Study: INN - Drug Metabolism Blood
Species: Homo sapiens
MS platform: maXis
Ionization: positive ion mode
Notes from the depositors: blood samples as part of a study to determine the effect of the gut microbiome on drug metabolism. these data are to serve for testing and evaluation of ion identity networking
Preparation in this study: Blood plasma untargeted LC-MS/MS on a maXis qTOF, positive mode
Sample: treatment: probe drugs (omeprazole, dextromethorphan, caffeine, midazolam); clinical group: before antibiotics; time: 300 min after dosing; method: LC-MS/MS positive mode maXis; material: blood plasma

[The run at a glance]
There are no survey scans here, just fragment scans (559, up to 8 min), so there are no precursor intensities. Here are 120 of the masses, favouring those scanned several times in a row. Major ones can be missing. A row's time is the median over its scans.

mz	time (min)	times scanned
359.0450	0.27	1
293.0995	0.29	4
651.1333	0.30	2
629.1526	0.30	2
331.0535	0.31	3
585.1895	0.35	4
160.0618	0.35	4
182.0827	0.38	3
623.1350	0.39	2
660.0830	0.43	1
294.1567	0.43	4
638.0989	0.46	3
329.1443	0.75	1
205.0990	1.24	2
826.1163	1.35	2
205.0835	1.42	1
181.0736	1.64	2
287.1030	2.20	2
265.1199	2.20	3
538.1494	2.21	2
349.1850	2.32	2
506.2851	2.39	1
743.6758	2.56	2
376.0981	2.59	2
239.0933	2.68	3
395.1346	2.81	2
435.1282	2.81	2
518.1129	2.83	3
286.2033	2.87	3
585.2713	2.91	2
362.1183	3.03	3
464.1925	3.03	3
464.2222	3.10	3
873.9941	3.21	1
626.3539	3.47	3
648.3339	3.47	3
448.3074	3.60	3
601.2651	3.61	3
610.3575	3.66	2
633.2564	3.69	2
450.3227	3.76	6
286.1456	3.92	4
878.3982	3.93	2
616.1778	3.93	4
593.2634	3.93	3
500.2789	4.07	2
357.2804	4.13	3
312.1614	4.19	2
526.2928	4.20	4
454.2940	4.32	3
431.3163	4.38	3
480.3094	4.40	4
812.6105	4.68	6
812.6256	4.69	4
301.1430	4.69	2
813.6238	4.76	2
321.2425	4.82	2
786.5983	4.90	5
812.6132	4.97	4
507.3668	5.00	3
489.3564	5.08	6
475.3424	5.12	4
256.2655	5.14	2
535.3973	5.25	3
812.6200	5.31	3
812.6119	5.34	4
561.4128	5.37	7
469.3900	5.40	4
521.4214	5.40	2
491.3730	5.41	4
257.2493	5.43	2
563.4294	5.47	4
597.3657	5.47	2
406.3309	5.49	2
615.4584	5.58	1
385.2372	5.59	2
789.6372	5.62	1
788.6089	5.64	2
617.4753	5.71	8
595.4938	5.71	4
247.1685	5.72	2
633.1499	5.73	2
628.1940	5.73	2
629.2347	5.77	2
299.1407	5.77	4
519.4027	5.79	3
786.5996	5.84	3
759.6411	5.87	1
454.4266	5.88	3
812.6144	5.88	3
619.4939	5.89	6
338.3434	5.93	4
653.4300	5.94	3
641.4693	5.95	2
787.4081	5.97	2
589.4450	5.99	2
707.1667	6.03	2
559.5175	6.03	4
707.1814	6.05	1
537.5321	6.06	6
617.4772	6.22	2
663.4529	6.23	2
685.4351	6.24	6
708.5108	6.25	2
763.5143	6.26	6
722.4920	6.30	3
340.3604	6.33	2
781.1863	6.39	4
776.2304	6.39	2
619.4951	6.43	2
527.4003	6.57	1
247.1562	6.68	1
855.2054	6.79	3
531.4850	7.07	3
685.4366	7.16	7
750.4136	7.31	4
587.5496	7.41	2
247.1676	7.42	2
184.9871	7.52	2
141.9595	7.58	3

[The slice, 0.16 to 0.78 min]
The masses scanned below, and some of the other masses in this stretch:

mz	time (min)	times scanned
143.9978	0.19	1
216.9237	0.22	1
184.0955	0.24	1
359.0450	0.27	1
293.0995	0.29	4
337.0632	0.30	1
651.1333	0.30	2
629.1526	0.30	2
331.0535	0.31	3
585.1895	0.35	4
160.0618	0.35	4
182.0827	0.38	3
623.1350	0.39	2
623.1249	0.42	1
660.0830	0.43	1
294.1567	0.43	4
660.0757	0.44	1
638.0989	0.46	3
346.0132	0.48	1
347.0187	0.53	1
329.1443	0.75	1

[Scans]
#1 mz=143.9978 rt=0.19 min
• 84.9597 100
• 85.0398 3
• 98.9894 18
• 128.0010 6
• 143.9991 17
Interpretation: Likely inorganic or metal-containing ion. This scan alone may not settle the call. Estimated probability 0.77.

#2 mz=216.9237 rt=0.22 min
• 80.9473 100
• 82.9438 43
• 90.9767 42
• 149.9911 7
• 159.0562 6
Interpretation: Likely salt cluster ion: C2O2ClF3Na3+. Estimated probability 0.97.

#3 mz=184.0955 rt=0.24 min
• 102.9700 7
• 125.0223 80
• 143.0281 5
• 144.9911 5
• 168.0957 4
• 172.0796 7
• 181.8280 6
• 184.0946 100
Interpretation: Composition C7H15NNaO3+; not identified further. This scan alone may not settle the call. Estimated probability 0.94.
Peaks: 184.0946: precursor | 125.0223: C4H6NaO3+
Candidates for C7H16NO3 [M+Na]+, with the chance of each: Carnitine, C[N+](C)(C)CC(O)CC(=O)O: 0.24 | none of these: 0.76

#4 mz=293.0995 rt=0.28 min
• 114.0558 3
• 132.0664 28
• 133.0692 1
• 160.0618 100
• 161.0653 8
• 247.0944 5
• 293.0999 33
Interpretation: Best structure, with high confidence: EDTA, O=C(O)CN(CCN(CC(=O)O)CC(=O)O)CC(=O)O (C10H16N2O8, [M+H]+). Estimated probability 0.94.
Peaks: 293.0999: precursor | 247.0944: C9H15N2O6+ | 160.0618: C6H10NO4+ (piece *CCN(CC(=O)O)CC(=O)O) | 132.0664: C5H10NO3+
Candidates for C10H16N2O8 [M+H]+, with the chance of each: EDTA, O=C(O)CN(CCN(CC(=O)O)CC(=O)O)CC(=O)O: 0.94 | none of these: 0.06

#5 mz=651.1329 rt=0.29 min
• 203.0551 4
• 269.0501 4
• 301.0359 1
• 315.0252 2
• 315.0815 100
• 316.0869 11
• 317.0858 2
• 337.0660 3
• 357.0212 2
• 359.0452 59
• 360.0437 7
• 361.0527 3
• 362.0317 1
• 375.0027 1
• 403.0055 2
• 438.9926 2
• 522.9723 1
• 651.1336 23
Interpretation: Candidate ion formulas, none certain: C32H27O15+, score 0.27. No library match.

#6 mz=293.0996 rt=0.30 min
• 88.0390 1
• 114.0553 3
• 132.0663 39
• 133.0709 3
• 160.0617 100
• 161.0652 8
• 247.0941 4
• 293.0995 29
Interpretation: [M+H]+ of EDTA (C10H16N2O8); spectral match. O=C(O)CN(CCN(CC(=O)O)CC(=O)O)CC(=O)O.
Peaks: 293.0995: precursor | 247.0941: C9H15N2O6+ | 160.0617: C6H10NO4+ (piece *CCN(CC(=O)O)CC(=O)O) | 132.0663: C5H10NO3+ | 114.0553: C5H8NO2+ | 88.0390: C3H6NO2+

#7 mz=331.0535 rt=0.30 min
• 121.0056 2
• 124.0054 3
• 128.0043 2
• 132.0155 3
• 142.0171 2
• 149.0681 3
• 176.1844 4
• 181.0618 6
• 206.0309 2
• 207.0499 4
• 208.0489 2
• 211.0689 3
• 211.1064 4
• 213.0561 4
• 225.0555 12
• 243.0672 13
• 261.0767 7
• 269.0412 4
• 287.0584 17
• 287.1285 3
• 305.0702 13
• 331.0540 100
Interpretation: Elutes with scan 4, and the two masses fit one molecule, C10H16N2O8, as [M+H]+ there and [M+K]+ here. The ion is then C10H16KN2O8+.

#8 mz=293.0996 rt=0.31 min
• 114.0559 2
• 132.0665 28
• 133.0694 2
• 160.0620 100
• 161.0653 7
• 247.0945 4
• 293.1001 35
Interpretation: Best structure, with high confidence: EDTA, O=C(O)CN(CCN(CC(=O)O)CC(=O)O)CC(=O)O (C10H16N2O8, [M+H]+). Estimated probability 0.94. Likely class: Carboxylic acids and derivatives.
Peaks: 293.1001: precursor | 160.0620: C6H10NO4+ (piece *CCN(CC(=O)O)CC(=O)O) | 132.0665: C5H10NO3+
Candidates for C10H16N2O8 [M+H]+, with the chance of each: EDTA, O=C(O)CN(CCN(CC(=O)O)CC(=O)O)CC(=O)O: 0.94 | none of these: 0.06

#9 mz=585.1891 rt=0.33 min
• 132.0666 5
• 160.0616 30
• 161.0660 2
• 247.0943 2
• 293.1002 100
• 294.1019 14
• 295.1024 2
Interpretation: Comes out with scan 4, and the two masses fit one molecule, C10H16N2O8, as [M+H]+ there and [2M+H]+ here. So this ion is probably C20H33N4O16+.
Peaks: 160.0616: C6H10NO4+ | 132.0666: C5H10NO3+

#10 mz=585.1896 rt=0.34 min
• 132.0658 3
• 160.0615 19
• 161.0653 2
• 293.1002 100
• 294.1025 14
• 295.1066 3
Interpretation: Appears at about the same time as scan 4, and together they fit one molecule, C10H16N2O8, as [M+H]+ there and [2M+H]+ here. The ion is then C20H33N4O16+.
Peaks: 160.0615: C6H10NO4+

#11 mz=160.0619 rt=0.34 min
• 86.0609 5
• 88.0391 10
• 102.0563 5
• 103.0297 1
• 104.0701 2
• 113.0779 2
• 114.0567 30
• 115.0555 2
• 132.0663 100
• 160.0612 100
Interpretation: Composition C6H10NO4+; not identified further. Possibly formed in the source. Estimated probability 0.96.
Peaks: 160.0612: precursor | 132.0663: C5H10NO3+ | 114.0567: C5H8NO2+ | 102.0563: C4H8NO2+ | 88.0391: C3H6NO2+ | 86.0609: C4H8NO+

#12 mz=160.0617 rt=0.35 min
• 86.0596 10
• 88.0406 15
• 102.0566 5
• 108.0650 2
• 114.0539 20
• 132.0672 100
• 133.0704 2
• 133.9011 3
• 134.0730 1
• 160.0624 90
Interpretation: Composition C6H10NO4+; not identified further. Possibly formed in the source. Estimated probability 0.96.
Peaks: 132.0672: C5H10NO3+ | 114.0539: C5H8NO2+ | 102.0566: C4H8NO2+ | 88.0406: C3H6NO2+ | 86.0596: C4H8NO+

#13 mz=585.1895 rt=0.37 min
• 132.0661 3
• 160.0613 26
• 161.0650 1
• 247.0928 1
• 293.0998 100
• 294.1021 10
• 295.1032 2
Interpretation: Elutes with scan 4, and the two masses fit one molecule, C10H16N2O8, as [M+H]+ there and [2M+H]+ here. The ion is then C20H33N4O16+.
Peaks: 160.0613: C6H10NO4+

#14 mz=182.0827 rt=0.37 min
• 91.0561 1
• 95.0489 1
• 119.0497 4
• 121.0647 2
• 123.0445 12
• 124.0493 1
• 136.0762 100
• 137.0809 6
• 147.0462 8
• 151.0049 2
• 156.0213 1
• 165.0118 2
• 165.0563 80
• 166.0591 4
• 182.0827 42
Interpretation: [M+H]+ of Tyrosine (C9H11NO3); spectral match. NC(Cc1ccc(O)cc1)C(=O)O Regioisomers cannot be ruled out by MS2.
Peaks: 182.0827: precursor | 165.0563: C9H9O3+ | 136.0762: C8H10NO+ | 123.0445: C7H7O2+ | 119.0497: C8H7O+

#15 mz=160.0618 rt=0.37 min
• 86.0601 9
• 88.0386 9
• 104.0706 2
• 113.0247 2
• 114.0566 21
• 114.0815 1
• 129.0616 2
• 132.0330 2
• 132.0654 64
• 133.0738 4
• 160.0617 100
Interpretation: Composition C6H10NO4+; not identified further. Possibly formed in the source. Estimated probability 0.96.
Peaks: 160.0617: precursor | 132.0654: C5H10NO3+ | 114.0566: C5H8NO2+ | 88.0386: C3H6NO2+ | 86.0601: C4H8NO+

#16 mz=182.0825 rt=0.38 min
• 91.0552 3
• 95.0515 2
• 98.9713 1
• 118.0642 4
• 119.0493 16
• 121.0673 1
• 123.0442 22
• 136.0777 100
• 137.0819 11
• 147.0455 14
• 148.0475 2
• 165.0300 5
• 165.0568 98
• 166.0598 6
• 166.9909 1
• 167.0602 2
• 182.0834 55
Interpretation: Composition C9H12NO3+; not identified further. This scan alone may not settle the call.

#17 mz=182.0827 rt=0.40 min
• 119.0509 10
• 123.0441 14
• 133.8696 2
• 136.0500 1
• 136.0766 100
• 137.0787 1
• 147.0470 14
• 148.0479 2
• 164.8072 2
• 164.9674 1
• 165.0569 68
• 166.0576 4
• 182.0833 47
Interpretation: Putatively Tyrosine (C9H11NO3, [M+H]+): c1cc(CC(N)C(=O)O)ccc1O.
Peaks: 182.0833: precursor | 136.0766: C8H10NO+ | 123.0441: C7H7O2+ | 119.0509: C8H7O+

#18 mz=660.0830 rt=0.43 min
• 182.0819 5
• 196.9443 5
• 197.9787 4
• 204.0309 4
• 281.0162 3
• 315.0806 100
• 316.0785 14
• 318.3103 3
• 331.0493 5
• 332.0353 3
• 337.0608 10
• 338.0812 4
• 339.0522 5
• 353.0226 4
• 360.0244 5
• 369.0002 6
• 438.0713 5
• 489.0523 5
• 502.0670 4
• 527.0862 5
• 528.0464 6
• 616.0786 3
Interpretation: Candidate ion formulas, none certain: C28H22NO18+, score 0.16. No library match.

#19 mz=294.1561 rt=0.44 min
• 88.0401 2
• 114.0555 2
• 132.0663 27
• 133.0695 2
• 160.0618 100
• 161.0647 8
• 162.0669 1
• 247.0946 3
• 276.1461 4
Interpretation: Ion C12H24NO7+, likely [M+H]+ of C12H23NO7; structure open. Estimated probability 0.77. Likely class: Carboxylic acids and derivatives.
Peaks: 160.0618: C6H10NO4+ | 132.0663: C5H10NO3+

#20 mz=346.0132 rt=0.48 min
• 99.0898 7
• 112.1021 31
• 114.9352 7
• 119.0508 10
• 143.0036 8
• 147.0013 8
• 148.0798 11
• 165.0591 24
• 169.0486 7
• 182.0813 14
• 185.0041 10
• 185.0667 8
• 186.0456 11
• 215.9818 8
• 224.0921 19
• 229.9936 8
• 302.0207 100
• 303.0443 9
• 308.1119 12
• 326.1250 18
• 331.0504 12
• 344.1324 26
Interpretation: Neutral losses: CO2 to 302.0207. Low-mass fragments fit 99.0898 C5H11N2+. No confident formula. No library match.

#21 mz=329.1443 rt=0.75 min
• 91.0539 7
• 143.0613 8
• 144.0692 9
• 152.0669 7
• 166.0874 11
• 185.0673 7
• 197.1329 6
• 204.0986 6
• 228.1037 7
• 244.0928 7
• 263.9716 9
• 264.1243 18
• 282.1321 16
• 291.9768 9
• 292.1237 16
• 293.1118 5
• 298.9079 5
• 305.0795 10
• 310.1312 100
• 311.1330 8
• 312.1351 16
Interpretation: Best ion formula, uncertain: C15H22NO7+. The selected precursor is its M+1 isotope peak. Estimated probability 0.58.

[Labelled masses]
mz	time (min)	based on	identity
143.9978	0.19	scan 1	probably an inorganic or metal-containing ion
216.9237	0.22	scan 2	probably a salt cluster ion
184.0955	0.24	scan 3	probably C7H15NNaO3+
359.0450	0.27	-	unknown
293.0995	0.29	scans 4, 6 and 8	EDTA, C10H16N2O8 [M+H]+, usually a lab contaminant
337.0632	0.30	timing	probably [M+2Na-H]+ of the molecule that gives 293.0995 (EDTA), usually a lab contaminant
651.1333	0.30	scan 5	unknown
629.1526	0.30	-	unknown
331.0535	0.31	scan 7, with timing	probably [M+K]+ of the molecule that gives 293.0995 (EDTA), usually a lab contaminant
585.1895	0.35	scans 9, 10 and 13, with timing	probably [2M+H]+ of the molecule that gives 293.0995 (EDTA), usually a lab contaminant
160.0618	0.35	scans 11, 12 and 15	C6H10NO4+
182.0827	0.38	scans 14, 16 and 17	putatively Tyrosine, C9H11NO3 [M+H]+
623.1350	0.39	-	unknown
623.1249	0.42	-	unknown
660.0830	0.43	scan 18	unknown
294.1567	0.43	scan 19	probably C12H23NO7 [M+H]+
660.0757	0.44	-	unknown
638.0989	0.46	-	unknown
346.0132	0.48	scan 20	unknown
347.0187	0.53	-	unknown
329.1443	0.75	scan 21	perhaps an isotope peak of C15H22NO7+

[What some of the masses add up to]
- At 0.29 min, 4 masses probably come from one molecule, EDTA (C10H16N2O8), usually a lab contaminant: 293.0995 [M+H]+, 331.0535 [M+K]+, 337.0632 [M+2Na-H]+ and 585.1895 [2M+H]+.